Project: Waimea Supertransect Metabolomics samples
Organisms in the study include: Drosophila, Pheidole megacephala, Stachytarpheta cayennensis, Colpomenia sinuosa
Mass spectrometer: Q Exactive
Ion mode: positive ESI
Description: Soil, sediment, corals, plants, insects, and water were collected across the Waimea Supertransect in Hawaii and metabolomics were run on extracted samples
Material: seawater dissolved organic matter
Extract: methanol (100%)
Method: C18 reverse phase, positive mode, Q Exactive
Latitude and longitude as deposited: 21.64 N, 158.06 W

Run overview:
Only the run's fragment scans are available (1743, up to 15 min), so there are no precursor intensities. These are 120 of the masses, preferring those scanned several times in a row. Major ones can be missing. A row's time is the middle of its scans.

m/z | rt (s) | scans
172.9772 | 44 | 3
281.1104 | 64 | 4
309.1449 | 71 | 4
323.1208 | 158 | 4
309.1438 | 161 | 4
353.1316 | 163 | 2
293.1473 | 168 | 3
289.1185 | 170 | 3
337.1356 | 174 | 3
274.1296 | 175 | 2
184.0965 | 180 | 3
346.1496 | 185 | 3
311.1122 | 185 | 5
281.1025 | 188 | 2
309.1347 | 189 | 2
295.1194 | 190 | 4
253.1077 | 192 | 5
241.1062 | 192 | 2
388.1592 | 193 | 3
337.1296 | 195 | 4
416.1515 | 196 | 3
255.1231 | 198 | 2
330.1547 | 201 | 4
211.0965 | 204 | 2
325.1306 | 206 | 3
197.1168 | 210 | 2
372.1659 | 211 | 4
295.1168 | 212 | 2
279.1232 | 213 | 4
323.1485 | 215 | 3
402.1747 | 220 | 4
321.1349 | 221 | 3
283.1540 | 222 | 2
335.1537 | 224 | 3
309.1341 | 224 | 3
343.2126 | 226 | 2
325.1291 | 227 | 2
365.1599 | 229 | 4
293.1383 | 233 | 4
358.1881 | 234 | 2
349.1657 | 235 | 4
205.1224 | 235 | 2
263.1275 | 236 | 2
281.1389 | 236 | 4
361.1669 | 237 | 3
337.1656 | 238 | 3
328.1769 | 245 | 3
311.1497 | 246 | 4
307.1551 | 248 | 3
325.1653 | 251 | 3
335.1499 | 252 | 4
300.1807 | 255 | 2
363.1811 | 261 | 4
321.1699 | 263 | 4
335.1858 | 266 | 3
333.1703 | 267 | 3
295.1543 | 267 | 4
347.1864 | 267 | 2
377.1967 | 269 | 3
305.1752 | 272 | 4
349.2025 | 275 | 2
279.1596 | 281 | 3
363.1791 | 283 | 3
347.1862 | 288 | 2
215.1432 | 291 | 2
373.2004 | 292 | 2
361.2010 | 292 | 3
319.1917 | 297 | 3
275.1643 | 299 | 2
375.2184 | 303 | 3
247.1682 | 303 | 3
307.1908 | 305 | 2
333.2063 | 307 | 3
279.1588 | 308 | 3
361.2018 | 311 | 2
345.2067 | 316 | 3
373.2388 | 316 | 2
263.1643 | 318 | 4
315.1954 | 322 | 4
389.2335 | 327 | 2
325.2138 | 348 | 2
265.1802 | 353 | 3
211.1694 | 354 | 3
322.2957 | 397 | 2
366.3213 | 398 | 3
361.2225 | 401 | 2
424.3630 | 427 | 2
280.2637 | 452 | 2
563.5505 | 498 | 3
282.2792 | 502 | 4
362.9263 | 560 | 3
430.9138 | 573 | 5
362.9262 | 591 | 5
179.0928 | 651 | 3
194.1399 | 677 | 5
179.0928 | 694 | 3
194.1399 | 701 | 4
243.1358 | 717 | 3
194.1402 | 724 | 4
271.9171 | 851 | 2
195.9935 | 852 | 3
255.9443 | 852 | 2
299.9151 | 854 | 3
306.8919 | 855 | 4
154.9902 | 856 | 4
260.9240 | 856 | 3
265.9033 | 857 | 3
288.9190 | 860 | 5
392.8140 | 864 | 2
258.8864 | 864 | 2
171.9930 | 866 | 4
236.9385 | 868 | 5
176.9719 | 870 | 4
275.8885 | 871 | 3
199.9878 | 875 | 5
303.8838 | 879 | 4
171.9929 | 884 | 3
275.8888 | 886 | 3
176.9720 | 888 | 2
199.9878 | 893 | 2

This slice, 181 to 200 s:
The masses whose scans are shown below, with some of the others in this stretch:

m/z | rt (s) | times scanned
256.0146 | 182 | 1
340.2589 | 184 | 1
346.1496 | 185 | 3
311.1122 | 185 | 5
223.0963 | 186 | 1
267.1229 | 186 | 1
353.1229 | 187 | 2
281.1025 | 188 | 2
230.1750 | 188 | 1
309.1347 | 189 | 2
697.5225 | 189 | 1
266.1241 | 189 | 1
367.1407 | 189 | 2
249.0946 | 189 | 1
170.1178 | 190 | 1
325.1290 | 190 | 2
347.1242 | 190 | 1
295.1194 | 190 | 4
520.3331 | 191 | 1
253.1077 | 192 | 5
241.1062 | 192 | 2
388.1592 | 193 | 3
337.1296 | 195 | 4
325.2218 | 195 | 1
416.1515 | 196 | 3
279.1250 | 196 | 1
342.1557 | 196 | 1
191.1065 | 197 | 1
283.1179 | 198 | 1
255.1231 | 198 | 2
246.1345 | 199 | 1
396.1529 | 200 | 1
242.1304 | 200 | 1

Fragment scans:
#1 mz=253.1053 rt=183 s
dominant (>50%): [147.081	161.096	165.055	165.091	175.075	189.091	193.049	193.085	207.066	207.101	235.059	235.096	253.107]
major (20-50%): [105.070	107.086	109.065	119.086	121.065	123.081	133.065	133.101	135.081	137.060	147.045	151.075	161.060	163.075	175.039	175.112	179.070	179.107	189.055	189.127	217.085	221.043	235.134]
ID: Best ion formula, uncertain: C13H17O5+. A better scan would help confirm this. Estimated probability 0.84.
Peaks: 253.107 C13H17O5+ precursor | 235.096 C13H15O4+ loss of H2O | 217.085 C13H13O3+ loss of 2 H2O | 207.101 C12H15O3+ loss of CH2O2 | 207.066 C11H11O4+ loss of C2H6O | 193.049 C10H9O4+ loss of C3H8O | 189.091 C12H13O2+ loss of CH2O2 + H2O | 189.055 C11H9O3+ | 179.107 C11H15O2+ loss of C2H2O3 | 179.070 C10H11O3+ loss of C3H6O2 | 175.112 C12H15O+ loss of CH2O4 | 175.075 C11H11O2+ loss of C2H6O3 | 175.039 C10H7O3+ | 165.091 C10H13O2+ loss of C3H4O3 | 165.055 C9H9O3+ loss of C4H8O2 | 163.075 C10H11O2+ loss of C3H6O3 | 161.096 C11H13O+ loss of C2H4O4 | 161.060 C10H9O2+ loss of C3H8O3 | 151.075 C9H11O2+ | 147.081 C10H11O+ | 147.045 C9H7O2+ | 137.060 C8H9O2+ | 135.081 C9H11O+ | 133.101 C10H13+ | 133.065 C9H9O+ | 123.081 C8H11O+ | 121.065 C8H9O+ | 119.086 C9H11+ | 109.065 C7H9O+ | 107.086 C8H11+ | 105.070 C8H9+

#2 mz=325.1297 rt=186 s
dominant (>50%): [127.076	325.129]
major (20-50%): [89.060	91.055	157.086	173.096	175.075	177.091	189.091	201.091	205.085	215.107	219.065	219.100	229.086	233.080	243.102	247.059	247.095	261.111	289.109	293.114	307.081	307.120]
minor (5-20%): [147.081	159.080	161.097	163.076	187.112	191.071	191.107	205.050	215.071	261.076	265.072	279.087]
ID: C16H21O7+; most likely C16H20O7 as [M+H]+. No structure assigned. Estimated probability 0.91.
Peaks: 325.129 C16H21O7+ precursor | 307.120 C16H19O6+ loss of H2O | 289.109 C16H17O5+ loss of 2 H2O | 279.087 C14H15O6+ loss of C2H6O | 265.072 C13H13O6+ loss of C3H8O | 261.076 C14H13O5+ | 243.102 C15H15O3+ | 229.086 C14H13O3+ | 219.065 C12H11O4+ | 215.107 C14H15O2+ | 215.071 C13H11O3+ | 205.050 C11H9O4+ | 201.091 C13H13O2+ | 191.107 C12H15O2+ | 191.071 C11H11O3+ | 189.091 C12H13O2+ | 187.112 C13H15O+ | 177.091 C11H13O2+ | 175.075 C11H11O2+ | 173.096 C12H13O+ | 163.076 C10H11O2+ | 161.097 C11H13O+ | 159.080 C11H11O+ | 157.086 C8H13O3+ | 147.081 C10H11O+ | 127.076 C7H11O2+ | 91.055 C7H7+ | 89.060 C4H9O2+

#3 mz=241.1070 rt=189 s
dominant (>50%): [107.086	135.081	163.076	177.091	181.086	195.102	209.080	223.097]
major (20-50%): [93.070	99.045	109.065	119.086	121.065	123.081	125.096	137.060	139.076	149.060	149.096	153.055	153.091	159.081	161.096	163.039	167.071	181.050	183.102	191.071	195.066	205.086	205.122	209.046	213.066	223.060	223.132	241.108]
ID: C12H17O5+; most likely C12H16O5 as [M+H]+. No structure assigned. Estimated probability 0.96.
Peaks: 241.108 C12H17O5+ precursor | 223.097 C12H15O4+ loss of H2O | 209.080 C11H13O4+ loss of CH4O | 205.086 C12H13O3+ loss of 2 H2O | 195.102 C11H15O3+ loss of CH2O2 | 195.066 C10H11O4+ loss of C2H6O | 191.071 C11H11O3+ | 183.102 C10H15O3+ loss of C2H2O2 | 181.086 C10H13O3+ loss of C2H4O2 | 181.050 C9H9O4+ loss of C3H8O | 177.091 C11H13O2+ loss of CH2O2 + H2O | 167.071 C9H11O3+ loss of C3H6O2 | 163.076 C10H11O2+ loss of C2H6O3 | 163.039 C9H7O3+ | 161.096 C11H13O+ loss of CH4O4 | 159.081 C11H11O+ | 153.091 C9H13O2+ loss of C3H4O3 | 153.055 C8H9O3+ loss of C4H8O2 | 149.096 C10H13O+ loss of C2H4O4 | 149.060 C9H9O2+ loss of C3H8O3 | 139.076 C8H11O2+ | 137.060 C8H9O2+ | 135.081 C9H11O+ | 125.096 C8H13O+ | 123.081 C8H11O+ | 121.065 C8H9O+ | 119.086 C9H11+ | 109.065 C7H9O+ | 107.086 C8H11+ | 99.045 C5H7O2+ | 93.070 C7H9+
Ranked candidates for C12H16O5 [M+H]+: CMPF, CCCc1oc(CCC(=O)O)c(C(=O)O)c1C (0.16) | 2-carboxyethyl-5-furanpentanoic acid, O=C(O)CCCCc1ccc(CCC(=O)O)o1 (0.06) | 3,4-dimethyl-5-carboxyethyl-2-furanpropanoic acid, Cc1c(CCC(=O)O)oc(CCC(=O)O)c1C (0.06) | 3-methyl-5-carboxypropyl-2-furanpropanoic acid, Cc1cc(CCCC(=O)O)oc1CCC(=O)O (0.06) | other (0.66)

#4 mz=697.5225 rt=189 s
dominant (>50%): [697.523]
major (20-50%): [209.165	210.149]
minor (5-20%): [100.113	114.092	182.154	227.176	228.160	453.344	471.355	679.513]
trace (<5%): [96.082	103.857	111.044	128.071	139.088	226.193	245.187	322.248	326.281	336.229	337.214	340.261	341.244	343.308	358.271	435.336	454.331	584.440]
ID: Tentatively NCCCCCC(=O)NCCCCCC(=O)NCCCCCC(=O)NCCCCCC(=O)NCCCCCC(=O)NCCCCCC(=O)O or a related isomer (C36H68N6O7, [M+H]+). Estimated probability 0.50.
Peaks: 697.523 C36H69N6O7+ precursor | 679.513 C36H67N6O6+ loss of H2O | 584.440 C30H58N5O6+ | 471.355 C24H47N4O5+ | 454.331 C24H44N3O5+ | 358.271 C18H36N3O4+ | 343.308 C18H39N4O2+ | 340.261 C18H34N3O3+ | 336.229 C18H30N3O3+ | 326.281 C18H36N3O2+ | 245.187 C12H25N2O3+ | 228.160 C12H22NO3+ | 227.176 C12H23N2O2+ | 226.193 C12H24N3O+ | 210.149 C12H20NO2+ | 209.165 C12H21N2O+ | 182.154 C11H20NO+ | 139.088 C7H11N2O+ | 128.071 C6H10NO2+ | 114.092 C6H12NO+ | 111.044 C6H7O2+ | 100.113 C6H14N+ | 96.082 C6H10N+
Ranked candidates for C36H68N6O7 [M+H]+: NCCCCCC(=O)NCCCCCC(=O)NCCCCCC(=O)NCCCCCC(=O)NCCCCCC(=O)NCCCCCC(=O)O (0.27) | NCCCCCCNC(=O)CCCCC(=O)NCCCCCCNC(=O)CCCCC(=O)NCCCCCCNC(=O)CCCCC(=O)O (0.05) | other (0.68)

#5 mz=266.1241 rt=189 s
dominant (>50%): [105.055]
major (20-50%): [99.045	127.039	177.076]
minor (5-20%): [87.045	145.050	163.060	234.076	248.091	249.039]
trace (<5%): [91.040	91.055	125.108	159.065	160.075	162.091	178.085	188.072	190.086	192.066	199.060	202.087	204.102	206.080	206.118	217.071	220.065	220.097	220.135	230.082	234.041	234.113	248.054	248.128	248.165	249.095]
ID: C10H20NO7+; most likely C10H16O7 as [M+NH4]+. No structure assigned. Estimated probability 0.98. Class: Carboxylic acids and derivatives.
Peaks: 177.076 C7H13O5+ loss of C3H7NO2 | 163.060 C6H11O5+ | 145.050 C6H9O4+ | 127.039 C6H7O3+ | 105.055 C4H9O3+ | 99.045 C5H7O2+ | 87.045 C4H7O2+
Ranked candidates for C10H16O7 [M+NH4]+: COC(=O)C(C)OC(=O)C(C)OC(=O)C(C)O (0.36) | CC(O)CC(=O)OC(C)C(=O)OC(C)C(=O)O (0.05) | other (0.59)

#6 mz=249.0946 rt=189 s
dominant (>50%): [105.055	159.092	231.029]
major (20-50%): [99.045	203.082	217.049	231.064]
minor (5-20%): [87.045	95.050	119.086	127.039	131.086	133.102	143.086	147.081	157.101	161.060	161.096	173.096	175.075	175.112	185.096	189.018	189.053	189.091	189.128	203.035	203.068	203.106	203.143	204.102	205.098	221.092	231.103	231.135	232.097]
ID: Small ions: 157.101 C12H13+, 143.086 C11H11+, 133.102 C10H13+, 131.086 C10H11+, 119.086 C9H11+, 105.055 C4H9O3+, 87.045 C4H7O2+. No confident formula. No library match.

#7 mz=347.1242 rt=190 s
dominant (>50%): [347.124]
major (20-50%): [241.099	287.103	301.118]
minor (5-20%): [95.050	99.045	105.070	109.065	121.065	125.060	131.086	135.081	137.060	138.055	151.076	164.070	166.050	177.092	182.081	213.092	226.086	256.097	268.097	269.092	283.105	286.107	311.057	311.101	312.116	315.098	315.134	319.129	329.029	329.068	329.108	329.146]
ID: C17H19N2O6+; most likely C17H18N2O6 as [M+H]+. No structure assigned. Estimated probability 0.72.
Peaks: 347.124 C17H19N2O6+ precursor | 319.129 C16H19N2O5+ loss of CO | 315.098 C16H15N2O5+ loss of CH4O | 301.118 C16H17N2O4+ loss of CH2O2 | 287.103 C15H15N2O4+ loss of C2H4O2 | 286.107 C16H16NO4+ loss of CH3NO2 | 283.105 C13H17NO6+• | 269.092 C15H13N2O3+ loss of C2H6O3 | 268.097 C16H14NO3+ loss of CH5NO3 | 256.097 C15H14NO3+ loss of C2H5NO3 | 241.099 C14H13N2O2+ | 226.086 C14H12NO2+ | 213.092 C14H13O2+ | 182.081 C9H12NO3+ | 177.092 C11H13O2+ | 166.050 C8H8NO3+ | 151.076 C9H11O2+ | 138.055 C7H8NO2+ | 137.060 C8H9O2+ | 135.081 C9H11O+ | 131.086 C10H11+ | 125.060 C7H9O2+ | 121.065 C8H9O+ | 109.065 C7H9O+ | 105.070 C8H9+ | 99.045 C5H7O2+ | 95.050 C6H7O+

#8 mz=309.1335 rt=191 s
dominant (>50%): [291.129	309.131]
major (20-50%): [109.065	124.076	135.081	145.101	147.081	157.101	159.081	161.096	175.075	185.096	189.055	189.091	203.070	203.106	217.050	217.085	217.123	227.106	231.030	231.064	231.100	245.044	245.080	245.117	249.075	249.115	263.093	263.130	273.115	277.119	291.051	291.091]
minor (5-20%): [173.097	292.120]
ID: Probably not a sample metabolite as such: calcium adduct ion, CaC13H26O4Na+. Estimated probability 0.61.

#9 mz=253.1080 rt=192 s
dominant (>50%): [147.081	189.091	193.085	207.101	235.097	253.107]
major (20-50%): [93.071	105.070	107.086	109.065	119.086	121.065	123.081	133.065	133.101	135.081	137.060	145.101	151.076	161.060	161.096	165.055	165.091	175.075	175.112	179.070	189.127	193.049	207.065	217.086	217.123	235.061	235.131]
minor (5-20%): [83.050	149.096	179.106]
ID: Ion formula C13H17O5+; adduct and structure open. Estimated probability 1.00.
Peaks: 253.107 C13H17O5+ precursor | 235.097 C13H15O4+ loss of H2O | 217.086 C13H13O3+ loss of 2 H2O | 207.101 C12H15O3+ loss of CH2O2 | 207.065 C11H11O4+ loss of C2H6O | 193.085 C11H13O3+ loss of C2H4O2 | 193.049 C10H9O4+ loss of C3H8O | 189.091 C12H13O2+ loss of CH2O2 + H2O | 179.106 C11H15O2+ loss of C2H2O3 | 179.070 C10H11O3+ loss of C3H6O2 | 175.112 C12H15O+ loss of CH2O4 | 175.075 C11H11O2+ loss of C2H6O3 | 165.091 C10H13O2+ loss of C3H4O3 | 165.055 C9H9O3+ loss of C4H8O2 | 161.096 C11H13O+ loss of C2H4O4 | 161.060 C10H9O2+ loss of C3H8O3 | 151.076 C9H11O2+ | 149.096 C10H13O+ | 147.081 C10H11O+ | 145.101 C11H13+ | 137.060 C8H9O2+ | 135.081 C9H11O+ | 133.101 C10H13+ | 133.065 C9H9O+ | 123.081 C8H11O+ | 121.065 C8H9O+ | 119.086 C9H11+ | 109.065 C7H9O+ | 107.086 C8H11+ | 105.070 C8H9+ | 93.071 C7H9+ | 83.050 C5H7O+

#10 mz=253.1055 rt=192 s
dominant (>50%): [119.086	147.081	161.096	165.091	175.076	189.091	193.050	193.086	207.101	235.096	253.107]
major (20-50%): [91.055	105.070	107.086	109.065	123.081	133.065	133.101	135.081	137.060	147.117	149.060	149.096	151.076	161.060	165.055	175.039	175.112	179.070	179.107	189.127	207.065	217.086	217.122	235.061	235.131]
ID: Ion formula C13H17O5+; adduct and structure open. Estimated probability 1.00.
Peaks: 253.107 C13H17O5+ precursor | 235.096 C13H15O4+ loss of H2O | 217.086 C13H13O3+ loss of 2 H2O | 207.101 C12H15O3+ loss of CH2O2 | 207.065 C11H11O4+ loss of C2H6O | 193.086 C11H13O3+ loss of C2H4O2 | 193.050 C10H9O4+ loss of C3H8O | 189.091 C12H13O2+ loss of CH2O2 + H2O | 179.107 C11H15O2+ loss of C2H2O3 | 179.070 C10H11O3+ loss of C3H6O2 | 175.112 C12H15O+ loss of CH2O4 | 175.076 C11H11O2+ loss of C2H6O3 | 175.039 C10H7O3+ | 165.091 C10H13O2+ loss of C3H4O3 | 165.055 C9H9O3+ loss of C4H8O2 | 161.096 C11H13O+ loss of C2H4O4 | 161.060 C10H9O2+ loss of C3H8O3 | 151.076 C9H11O2+ | 149.096 C10H13O+ | 149.060 C9H9O2+ | 147.117 C11H15+ | 147.081 C10H11O+ | 137.060 C8H9O2+ | 135.081 C9H11O+ | 133.101 C10H13+ | 133.065 C9H9O+ | 123.081 C8H11O+ | 119.086 C9H11+ | 109.065 C7H9O+ | 107.086 C8H11+ | 105.070 C8H9+ | 91.055 C7H7+

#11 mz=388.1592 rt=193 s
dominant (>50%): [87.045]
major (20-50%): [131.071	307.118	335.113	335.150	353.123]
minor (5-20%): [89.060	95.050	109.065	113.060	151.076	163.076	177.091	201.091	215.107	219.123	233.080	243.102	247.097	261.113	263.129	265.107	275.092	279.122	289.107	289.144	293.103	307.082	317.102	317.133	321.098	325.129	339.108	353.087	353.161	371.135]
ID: C17H26NO9+; most likely C17H22O9 as [M+NH4]+. No structure assigned. Estimated probability 0.95.
Peaks: 371.135 C17H23O9+ loss of NH3 | 353.123 C17H21O8+ loss of H2O + NH3 | 339.108 C16H19O8+ | 335.113 C17H19O7+ loss of 2 H2O + NH3 | 325.129 C16H21O7+ loss of CH5NO2 | 321.098 C16H17O7+ | 317.102 C17H17O6+ | 307.118 C16H19O6+ | 307.082 C15H15O7+ | 293.103 C15H17O6+ | 289.107 C16H17O5+ | 279.122 C15H19O5+ | 275.092 C15H15O5+ | 265.107 C14H17O5+ | 263.129 C15H19O4+ | 261.113 C15H17O4+ | 247.097 C14H15O4+ | 243.102 C15H15O3+ | 219.123 C10H19O5+ | 215.107 C14H15O2+ | 201.091 C13H13O2+ | 177.091 C11H13O2+ | 163.076 C10H11O2+ | 151.076 C9H11O2+ | 131.071 C6H11O3+ | 113.060 C6H9O2+ | 109.065 C7H9O+ | 95.050 C6H7O+ | 89.060 C4H9O2+ | 87.045 C4H7O2+

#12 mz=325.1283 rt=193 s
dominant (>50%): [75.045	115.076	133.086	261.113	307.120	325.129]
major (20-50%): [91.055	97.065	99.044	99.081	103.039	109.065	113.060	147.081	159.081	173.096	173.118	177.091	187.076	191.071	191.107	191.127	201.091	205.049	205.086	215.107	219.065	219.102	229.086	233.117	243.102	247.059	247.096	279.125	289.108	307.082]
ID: Ion formula C16H21O7+; adduct and structure open. Estimated probability 0.93.
Peaks: 325.129 C16H21O7+ precursor | 307.120 C16H19O6+ loss of H2O | 289.108 C16H17O5+ loss of 2 H2O | 279.125 C15H19O5+ loss of CH2O2 | 261.113 C15H17O4+ loss of CH2O2 + H2O | 243.102 C15H15O3+ | 233.117 C14H17O3+ loss of C2H4O4 | 229.086 C14H13O3+ | 219.102 C13H15O3+ | 219.065 C12H11O4+ | 215.107 C14H15O2+ | 205.086 C12H13O3+ | 205.049 C11H9O4+ | 201.091 C13H13O2+ | 191.107 C12H15O2+ | 191.071 C11H11O3+ | 187.076 C12H11O2+ | 177.091 C11H13O2+ | 173.118 C9H17O3+ | 173.096 C12H13O+ | 159.081 C11H11O+ | 147.081 C10H11O+ | 133.086 C6H13O3+ | 115.076 C6H11O2+ | 113.060 C6H9O2+ | 109.065 C7H9O+ | 103.039 C4H7O3+ | 99.081 C6H11O+ | 99.044 C5H7O2+ | 97.065 C6H9O+ | 91.055 C7H7+ | 75.045 C3H7O2+

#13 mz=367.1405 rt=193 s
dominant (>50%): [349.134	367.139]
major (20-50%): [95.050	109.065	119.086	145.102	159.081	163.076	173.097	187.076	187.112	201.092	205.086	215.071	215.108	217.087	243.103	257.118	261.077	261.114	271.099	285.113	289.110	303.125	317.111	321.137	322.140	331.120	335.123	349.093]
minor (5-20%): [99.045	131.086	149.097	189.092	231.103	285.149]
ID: C18H23O8+; most likely C18H22O8 as [M+H]+. No structure assigned. Estimated probability 0.91.
Peaks: 367.139 C18H23O8+ precursor | 331.120 C18H19O6+ loss of 2 H2O | 322.140 C17H22O6+• | 303.125 C17H19O5+ loss of CH2O2 + H2O | 289.110 C16H17O5+ loss of C2H6O3 | 285.113 C17H17O4+ | 271.099 C16H15O4+ | 261.114 C15H17O4+ | 261.077 C14H13O5+ | 257.118 C16H17O3+ | 243.103 C15H15O3+ | 231.103 C14H15O3+ | 217.087 C13H13O3+ | 215.108 C14H15O2+ | 215.071 C13H11O3+ | 205.086 C12H13O3+ | 201.092 C13H13O2+ | 189.092 C12H13O2+ | 187.112 C13H15O+ | 187.076 C12H11O2+ | 173.097 C12H13O+ | 163.076 C10H11O2+ | 159.081 C11H11O+ | 149.097 C10H13O+ | 145.102 C11H13+ | 131.086 C10H11+ | 119.086 C9H11+ | 109.065 C7H9O+ | 99.045 C5H7O2+ | 95.050 C6H7O+
Ranked candidates for C18H22O8 [M+H]+: CC(O)C1OC(=O)CC2=C1C(O)C1OC(=O)C3(C)C(O)C4OC4C2(C)C13 (0.08) | CC(O)c1oc(=O)cc2c1CC1OC(=O)C3(C)C(O)C(O)C(O)C2(C)C13 (in silico) (0.03) | other (0.89)

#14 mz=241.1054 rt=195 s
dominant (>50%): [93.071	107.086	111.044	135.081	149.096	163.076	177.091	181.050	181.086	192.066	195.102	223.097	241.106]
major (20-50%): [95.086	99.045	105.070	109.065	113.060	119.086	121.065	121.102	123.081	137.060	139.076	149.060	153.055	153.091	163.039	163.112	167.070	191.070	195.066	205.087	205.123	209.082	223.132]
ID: Precursor loses CH2O2 to 195.102, C2H4O2 to 181.086, CH2O2 + H2O to 177.091. Formula candidates: C12H17O5+, score 0.89. The first would be C12H16O5 as [M+H]+. Under C12H17O5+: fragments: 223.097 C12H15O4+, 209.082 C11H13O4+, 205.087 C12H13O3+, 195.102 C11H15O3+, 195.066 C10H11O4+, 191.070 C11H11O3+, 181.086 C10H13O3+, 181.050 C9H9O4+, 177.091 C11H13O2+, 167.070 C9H11O3+, 163.112 C11H15O+, 163.076 C10H11O2+, 163.039 C9H7O3+, 153.091 C9H13O2+, 153.055 C8H9O3+, 149.096 C10H13O+, 149.060 C9H9O2+, 139.076 C8H11O2+, 137.060 C8H9O2+, 135.081 C9H11O+, 123.081 C8H11O+, 121.102 C9H13+, 121.065 C8H9O+, 119.086 C9H11+, 113.060 C6H9O2+, 111.044 C6H7O2+, 109.065 C7H9O+, 107.086 C8H11+, 105.070 C8H9+, 99.045 C5H7O2+, 95.086 C7H11+, 93.071 C7H9+. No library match. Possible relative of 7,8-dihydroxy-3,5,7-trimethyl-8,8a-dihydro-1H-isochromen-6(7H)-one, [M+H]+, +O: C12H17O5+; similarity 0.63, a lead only.

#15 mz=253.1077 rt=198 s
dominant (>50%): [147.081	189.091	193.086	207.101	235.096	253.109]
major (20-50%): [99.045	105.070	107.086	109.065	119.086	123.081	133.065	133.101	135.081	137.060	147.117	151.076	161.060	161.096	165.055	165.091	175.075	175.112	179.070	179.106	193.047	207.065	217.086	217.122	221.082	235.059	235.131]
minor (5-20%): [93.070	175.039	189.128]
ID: C13H17O5+; most likely C13H16O5 as [M+H]+. No structure assigned. Estimated probability 0.85.
Peaks: 253.109 C13H17O5+ precursor | 235.096 C13H15O4+ loss of H2O | 221.082 C12H13O4+ loss of CH4O | 217.086 C13H13O3+ loss of 2 H2O | 207.101 C12H15O3+ loss of CH2O2 | 207.065 C11H11O4+ loss of C2H6O | 193.086 C11H13O3+ loss of C2H4O2 | 189.091 C12H13O2+ loss of CH2O2 + H2O | 179.106 C11H15O2+ loss of C2H2O3 | 179.070 C10H11O3+ loss of C3H6O2 | 175.112 C12H15O+ loss of CH2O4 | 175.075 C11H11O2+ loss of C2H6O3 | 175.039 C10H7O3+ | 165.091 C10H13O2+ loss of C3H4O3 | 165.055 C9H9O3+ loss of C4H8O2 | 161.096 C11H13O+ loss of C2H4O4 | 161.060 C10H9O2+ loss of C3H8O3 | 151.076 C9H11O2+ | 147.117 C11H15+ | 147.081 C10H11O+ | 137.060 C8H9O2+ | 135.081 C9H11O+ | 133.101 C10H13+ | 133.065 C9H9O+ | 123.081 C8H11O+ | 119.086 C9H11+ | 109.065 C7H9O+ | 107.086 C8H11+ | 105.070 C8H9+ | 99.045 C5H7O2+ | 93.070 C7H9+

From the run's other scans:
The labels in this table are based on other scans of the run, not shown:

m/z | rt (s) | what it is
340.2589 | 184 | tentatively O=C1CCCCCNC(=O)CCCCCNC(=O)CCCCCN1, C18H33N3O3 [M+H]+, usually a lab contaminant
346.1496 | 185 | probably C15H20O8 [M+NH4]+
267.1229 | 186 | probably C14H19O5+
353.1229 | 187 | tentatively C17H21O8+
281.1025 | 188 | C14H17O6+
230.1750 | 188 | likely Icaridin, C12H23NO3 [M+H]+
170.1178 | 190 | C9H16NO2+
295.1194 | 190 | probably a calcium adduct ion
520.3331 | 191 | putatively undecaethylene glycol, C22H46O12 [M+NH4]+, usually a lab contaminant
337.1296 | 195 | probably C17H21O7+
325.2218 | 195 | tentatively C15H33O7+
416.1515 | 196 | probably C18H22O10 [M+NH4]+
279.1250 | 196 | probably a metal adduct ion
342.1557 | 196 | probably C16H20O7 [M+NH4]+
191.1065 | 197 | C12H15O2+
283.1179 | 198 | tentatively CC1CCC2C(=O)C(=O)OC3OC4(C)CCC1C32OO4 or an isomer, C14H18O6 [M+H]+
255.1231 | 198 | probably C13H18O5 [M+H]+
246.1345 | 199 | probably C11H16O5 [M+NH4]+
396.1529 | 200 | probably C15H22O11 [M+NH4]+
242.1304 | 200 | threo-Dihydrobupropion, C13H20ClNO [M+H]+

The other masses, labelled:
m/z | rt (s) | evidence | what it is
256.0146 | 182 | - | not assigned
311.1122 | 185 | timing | probably [M+H-H2O]+ of the molecule that gives 346.1496 (C15H20O8)
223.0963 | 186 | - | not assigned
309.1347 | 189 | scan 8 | probably a calcium adduct ion
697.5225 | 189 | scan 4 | tentatively NCCCCCC(=O)NCCCCCC(=O)NCCCCCC(=O)NCCCCCC(=O)NCCCCCC(=O)NCCCCCC(=O)O or an isomer, C36H68N6O7 [M+H]+, usually a lab contaminant
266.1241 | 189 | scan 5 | probably C10H16O7 [M+NH4]+
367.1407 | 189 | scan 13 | probably C18H22O8 [M+H]+
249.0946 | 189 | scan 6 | not assigned
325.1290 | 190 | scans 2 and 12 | probably C16H20O7 [M+H]+
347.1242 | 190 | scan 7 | probably C17H18N2O6 [M+H]+
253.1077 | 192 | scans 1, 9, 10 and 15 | probably C13H16O5 [M+H]+
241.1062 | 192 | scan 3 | probably C12H16O5 [M+H]+
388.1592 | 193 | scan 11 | probably C17H22O9 [M+NH4]+

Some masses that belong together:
- At 185 s, 2 masses probably come from one molecule, C15H20O8: 346.1496 [M+NH4]+ and 311.1122 [M+H-H2O]+.